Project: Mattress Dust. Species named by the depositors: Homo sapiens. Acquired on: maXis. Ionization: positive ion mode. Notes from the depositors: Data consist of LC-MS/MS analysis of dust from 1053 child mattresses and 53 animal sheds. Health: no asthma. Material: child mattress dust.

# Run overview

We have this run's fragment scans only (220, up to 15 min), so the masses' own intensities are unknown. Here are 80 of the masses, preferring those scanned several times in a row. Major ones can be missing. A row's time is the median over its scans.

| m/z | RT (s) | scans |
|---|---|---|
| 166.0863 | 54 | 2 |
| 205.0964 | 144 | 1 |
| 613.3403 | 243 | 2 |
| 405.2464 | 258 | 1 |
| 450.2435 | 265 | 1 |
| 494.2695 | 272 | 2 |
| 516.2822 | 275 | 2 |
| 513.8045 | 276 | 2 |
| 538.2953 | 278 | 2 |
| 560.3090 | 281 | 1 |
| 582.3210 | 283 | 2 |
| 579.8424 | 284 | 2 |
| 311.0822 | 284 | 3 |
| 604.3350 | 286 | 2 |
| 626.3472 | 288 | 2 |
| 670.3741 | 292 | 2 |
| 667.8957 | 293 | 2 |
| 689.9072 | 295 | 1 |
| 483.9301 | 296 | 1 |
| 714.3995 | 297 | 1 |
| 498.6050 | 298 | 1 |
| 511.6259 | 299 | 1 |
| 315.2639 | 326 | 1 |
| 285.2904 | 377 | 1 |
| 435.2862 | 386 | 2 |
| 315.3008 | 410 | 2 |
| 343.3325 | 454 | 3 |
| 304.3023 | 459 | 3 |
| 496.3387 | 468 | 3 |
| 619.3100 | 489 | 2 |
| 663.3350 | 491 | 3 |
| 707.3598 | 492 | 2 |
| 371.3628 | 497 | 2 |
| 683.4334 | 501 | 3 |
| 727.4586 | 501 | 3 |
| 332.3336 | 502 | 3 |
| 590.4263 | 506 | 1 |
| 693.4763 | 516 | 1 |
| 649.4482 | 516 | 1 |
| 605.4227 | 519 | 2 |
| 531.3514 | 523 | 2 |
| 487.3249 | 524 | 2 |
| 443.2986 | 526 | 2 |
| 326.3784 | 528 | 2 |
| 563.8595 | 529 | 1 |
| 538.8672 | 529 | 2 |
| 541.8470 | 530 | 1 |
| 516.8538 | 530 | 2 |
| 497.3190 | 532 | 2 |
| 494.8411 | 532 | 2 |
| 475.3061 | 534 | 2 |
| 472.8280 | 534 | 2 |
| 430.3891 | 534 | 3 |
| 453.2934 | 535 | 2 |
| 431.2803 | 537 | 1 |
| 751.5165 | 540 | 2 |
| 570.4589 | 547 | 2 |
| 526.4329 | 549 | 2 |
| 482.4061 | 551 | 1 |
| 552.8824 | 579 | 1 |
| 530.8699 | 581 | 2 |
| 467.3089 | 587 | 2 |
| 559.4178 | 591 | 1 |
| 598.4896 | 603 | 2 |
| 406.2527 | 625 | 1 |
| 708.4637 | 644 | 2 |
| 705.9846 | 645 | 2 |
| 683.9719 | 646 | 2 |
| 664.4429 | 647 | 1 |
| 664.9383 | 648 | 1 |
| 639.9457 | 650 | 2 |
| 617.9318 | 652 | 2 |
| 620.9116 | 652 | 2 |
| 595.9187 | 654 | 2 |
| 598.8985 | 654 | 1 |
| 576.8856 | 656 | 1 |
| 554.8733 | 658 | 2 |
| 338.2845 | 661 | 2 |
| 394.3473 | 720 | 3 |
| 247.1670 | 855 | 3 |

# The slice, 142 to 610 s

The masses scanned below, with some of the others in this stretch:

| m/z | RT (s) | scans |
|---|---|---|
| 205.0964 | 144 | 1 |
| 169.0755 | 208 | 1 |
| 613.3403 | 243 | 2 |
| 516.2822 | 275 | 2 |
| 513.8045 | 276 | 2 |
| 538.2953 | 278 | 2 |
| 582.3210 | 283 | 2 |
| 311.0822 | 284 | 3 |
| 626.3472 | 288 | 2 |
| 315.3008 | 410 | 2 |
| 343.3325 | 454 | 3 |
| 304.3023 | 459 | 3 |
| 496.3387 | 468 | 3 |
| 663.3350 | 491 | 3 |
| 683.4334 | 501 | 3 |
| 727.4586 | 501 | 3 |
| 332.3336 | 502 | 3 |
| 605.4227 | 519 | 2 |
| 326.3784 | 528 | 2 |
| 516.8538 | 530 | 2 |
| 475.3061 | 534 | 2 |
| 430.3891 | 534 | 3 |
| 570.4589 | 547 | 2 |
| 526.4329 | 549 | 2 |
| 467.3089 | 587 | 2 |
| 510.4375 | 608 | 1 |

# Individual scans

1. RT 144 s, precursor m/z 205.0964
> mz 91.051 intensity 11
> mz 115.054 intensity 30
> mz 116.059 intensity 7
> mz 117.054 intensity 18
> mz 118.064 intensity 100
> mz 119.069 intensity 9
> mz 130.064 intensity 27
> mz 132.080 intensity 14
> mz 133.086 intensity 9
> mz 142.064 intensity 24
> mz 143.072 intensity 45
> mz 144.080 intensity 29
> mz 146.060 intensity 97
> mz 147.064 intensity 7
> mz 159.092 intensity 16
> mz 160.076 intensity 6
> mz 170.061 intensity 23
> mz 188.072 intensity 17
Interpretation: [M+H]+, C11H12N2O2, NC(Cc1c[nH]c2ccccc12)C(=O)O, Tryptophan [level 2] Isomers are not excluded. Class: Organoheterocyclic compounds > Indoles and derivatives.
Peaks: 91.051: C2H7N2O2+; 115.054: C9H7+; 118.064: C8H8N+ (*c1c[nH]c2ccccc12); 130.064: C9H8N+ indolylmethyl (quinolinium); 132.080: C9H10N+ (*Cc1c[nH]c2ccccc12); 142.064: C10H8N+; 144.080: C10H10N+; 146.060: C9H8NO+; 159.092: C10H11N2+ tryptophan immonium; 170.061: C11H8NO+; 188.072: C11H10NO2+

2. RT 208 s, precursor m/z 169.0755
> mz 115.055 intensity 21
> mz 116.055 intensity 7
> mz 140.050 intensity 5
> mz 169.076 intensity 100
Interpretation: C11H9N2+; most likely C11H8N2 as [M+H]+. No structure assigned.
Peaks: 115.055: C9H7+; 140.050: C10H6N+; 169.076: precursor
Chance of each structure for C11H8N2 [M+H]+: 44% Norharman, c1ccc2c(c1)[nH]c1cnccc12; 8% Carboline, c1ccc2c(c1)[nH]c1ncccc12; 7% 7H-cyclopenta[f]quinoxaline, C1=Cc2c(ccc3nccnc23)C1; 41% other

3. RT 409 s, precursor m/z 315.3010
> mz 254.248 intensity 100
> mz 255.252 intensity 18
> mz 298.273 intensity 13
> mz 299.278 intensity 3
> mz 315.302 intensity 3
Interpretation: C18H39N2O2+; most likely C18H38N2O2 as [M+H]+. No structure assigned.
Peaks: 254.248: C16H32NO+; 298.273: C18H36NO2+; 315.302: precursor

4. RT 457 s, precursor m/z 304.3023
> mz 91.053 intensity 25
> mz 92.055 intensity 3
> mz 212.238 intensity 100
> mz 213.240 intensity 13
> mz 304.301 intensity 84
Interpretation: [M]+ of C21H38N: Benzododecinium, CCCCCCCCCCCC[N+](C)(C)Cc1ccccc1, or an isomer much like it. Class: Benzene and substituted derivatives.
Peaks: 91.053: C7H7+; 212.238: C14H30N+; 304.301: precursor

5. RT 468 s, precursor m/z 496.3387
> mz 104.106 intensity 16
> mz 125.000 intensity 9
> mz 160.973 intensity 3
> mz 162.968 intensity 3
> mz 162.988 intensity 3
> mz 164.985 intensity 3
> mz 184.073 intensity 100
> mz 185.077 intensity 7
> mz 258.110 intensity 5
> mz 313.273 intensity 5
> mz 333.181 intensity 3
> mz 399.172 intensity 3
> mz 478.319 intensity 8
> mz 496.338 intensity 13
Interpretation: Level 3: LPC 16:0 | C24H50NO7P | [M+H]+.
Peaks: 104.106: C5H14NO+; 125.000: C2H6O4P+; 184.073: C5H15NO4P+; 313.273: C19H37O3+; 496.338: precursor

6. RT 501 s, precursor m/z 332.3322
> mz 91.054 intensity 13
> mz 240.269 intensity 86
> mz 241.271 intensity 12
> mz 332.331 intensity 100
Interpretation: [M]+ of C23H42N: Benzyl-dimethyl-tetradecylammonium, CCCCCCCCCCCCCC[N+](C)(C)Cc1ccccc1, or an isomer much like it. Class: Benzene and substituted derivatives.
Peaks: 91.054: C7H7+; 240.269: C16H34N+; 332.331: precursor

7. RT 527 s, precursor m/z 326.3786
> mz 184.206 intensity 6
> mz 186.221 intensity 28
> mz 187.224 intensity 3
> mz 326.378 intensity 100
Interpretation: [M]+ of C22H48N: Didecyl-dimethylammonium, CCCCCCCCCC[N+](C)(C)CCCCCCCCCC, or an isomer much like it. Class: Organonitrogen compounds.
Peaks: 184.206: C12H26N+; 186.221: C12H28N+; 326.378: precursor

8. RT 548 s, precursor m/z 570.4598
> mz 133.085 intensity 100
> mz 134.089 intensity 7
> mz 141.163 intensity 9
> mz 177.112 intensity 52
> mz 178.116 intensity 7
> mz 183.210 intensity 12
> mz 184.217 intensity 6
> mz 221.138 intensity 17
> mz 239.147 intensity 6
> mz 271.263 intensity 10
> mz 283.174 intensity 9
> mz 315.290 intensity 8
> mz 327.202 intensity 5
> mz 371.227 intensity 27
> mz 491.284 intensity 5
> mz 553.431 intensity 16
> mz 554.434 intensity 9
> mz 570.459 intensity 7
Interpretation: C29H64NO9+; most likely C29H60O9 as [M+NH4]+. No structure assigned. Class: Organooxygen compounds.
Peaks: 141.163: C10H21+; 183.210: C13H27+; 221.138: C10H21O5+; 239.147: C10H23O6+; 271.263: C17H35O2+; 283.174: C12H27O7+; 327.202: C14H31O8+; 371.227: C16H35O9+; 553.431: C29H61O9+; 570.459: precursor
Chance of each structure for C29H60O9 [M+NH4]+: 28% CCCCCCCCCCCCCOCCOCCOCCOCCOCCOCCOCCOCCO; 10% CC(C)CCCCCCCCCCOCCOCCOCCOCCOCCOCCOCCOCCO; 62% other

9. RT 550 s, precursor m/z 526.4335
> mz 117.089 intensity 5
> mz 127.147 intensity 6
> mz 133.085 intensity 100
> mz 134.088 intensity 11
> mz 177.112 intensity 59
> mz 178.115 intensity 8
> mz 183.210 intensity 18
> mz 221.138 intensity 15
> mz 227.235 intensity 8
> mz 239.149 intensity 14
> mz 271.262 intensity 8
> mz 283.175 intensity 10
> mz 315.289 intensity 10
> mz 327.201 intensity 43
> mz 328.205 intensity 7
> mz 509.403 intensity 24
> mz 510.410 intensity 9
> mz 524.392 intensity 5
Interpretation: C27H60NO8+; most likely C27H56O8 as [M+NH4]+. No structure assigned. Class: Organooxygen compounds.
Peaks: 117.089: C6H13O2+; 127.147: C9H19+; 183.210: C13H27+; 227.235: C15H31O+; 239.149: C10H23O6+; 271.262: C17H35O2+; 283.175: C12H27O7+; 327.201: C14H31O8+; 509.403: C27H57O8+
Chance of each structure for C27H56O8 [M+NH4]+: 23% CCCCCCCCCCCCCOCCOCCOCCOCCOCCOCCOCCO; 15% CC(C)CCCCCCCCCCOCCOCCOCCOCCOCCOCCOCCO; 62% other

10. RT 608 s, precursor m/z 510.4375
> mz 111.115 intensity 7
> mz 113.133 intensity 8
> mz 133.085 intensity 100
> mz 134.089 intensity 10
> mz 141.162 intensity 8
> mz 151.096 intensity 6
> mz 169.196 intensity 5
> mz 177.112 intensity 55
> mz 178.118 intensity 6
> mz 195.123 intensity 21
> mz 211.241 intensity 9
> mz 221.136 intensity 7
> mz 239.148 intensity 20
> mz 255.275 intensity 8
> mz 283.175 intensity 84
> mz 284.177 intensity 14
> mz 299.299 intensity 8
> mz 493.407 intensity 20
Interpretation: C27H60NO7+; most likely C27H56O7 as [M+NH4]+. No structure assigned. Class: Organooxygen compounds.
Peaks: 111.115: C8H15+; 113.133: C8H17+; 151.096: C6H15O4+; 169.196: C12H25+; 195.123: C8H19O5+; 211.241: C15H31+; 239.148: C10H23O6+; 283.175: C12H27O7+; 493.407: C27H57O7+
Chance of each structure for C27H56O7 [M+NH4]+: 45% CCCCCCCCCCCCCCCOCCOCCOCCOCCOCCOCCO; 55% other

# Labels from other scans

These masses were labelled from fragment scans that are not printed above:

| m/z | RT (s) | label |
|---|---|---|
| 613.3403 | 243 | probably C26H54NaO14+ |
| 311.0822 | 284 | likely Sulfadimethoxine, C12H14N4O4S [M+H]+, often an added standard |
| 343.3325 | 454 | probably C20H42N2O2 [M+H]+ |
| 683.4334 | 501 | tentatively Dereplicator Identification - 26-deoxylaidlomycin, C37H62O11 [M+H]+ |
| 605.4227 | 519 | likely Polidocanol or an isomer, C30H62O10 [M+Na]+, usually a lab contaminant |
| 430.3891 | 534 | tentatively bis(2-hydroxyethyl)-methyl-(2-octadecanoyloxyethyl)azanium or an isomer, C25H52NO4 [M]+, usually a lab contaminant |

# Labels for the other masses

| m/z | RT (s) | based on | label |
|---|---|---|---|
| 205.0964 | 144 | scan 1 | putatively Tryptophan, C11H12N2O2 [M+H]+ |
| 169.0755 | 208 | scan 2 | probably C11H8N2 [M+H]+ |
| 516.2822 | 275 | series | probably an ethoxylated polymer, one of a series 44.026 Da apart in neutral mass |
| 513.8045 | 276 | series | probably an ethoxylated polymer, one of a series 44.026 Da apart in neutral mass |
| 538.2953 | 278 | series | probably an ethoxylated polymer, one of a series 44.026 Da apart in neutral mass |
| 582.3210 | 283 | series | probably an ethoxylated polymer, one of a series 44.026 Da apart in neutral mass |
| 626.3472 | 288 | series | probably an ethoxylated polymer, one of a series 44.026 Da apart in neutral mass |
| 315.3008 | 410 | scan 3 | probably C18H38N2O2 [M+H]+ |
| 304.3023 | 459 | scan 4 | Benzododecinium or an isomer, C21H38N [M]+, usually a lab contaminant |
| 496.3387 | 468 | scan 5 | LPC 16:0, C24H50NO7P [M+H]+ |
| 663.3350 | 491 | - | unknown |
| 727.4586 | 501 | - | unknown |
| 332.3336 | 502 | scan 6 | Benzyl-dimethyl-tetradecylammonium or an isomer, C23H42N [M]+, usually a lab contaminant |
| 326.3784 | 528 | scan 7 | Didecyl-dimethylammonium or an isomer, C22H48N [M]+, usually a lab contaminant |
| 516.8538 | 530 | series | probably an ethoxylated polymer, one of a series 44.026 Da apart in neutral mass |
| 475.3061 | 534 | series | probably an ethoxylated polymer, one of a series 44.026 Da apart in neutral mass |
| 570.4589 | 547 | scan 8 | probably C29H60O9 [M+NH4]+, in a PEG-type series, so probably a contaminant |
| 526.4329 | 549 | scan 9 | probably C27H56O8 [M+NH4]+, in a PEG-type series, so probably a contaminant |
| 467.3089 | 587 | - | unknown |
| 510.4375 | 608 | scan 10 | probably C27H56O7 [M+NH4]+ |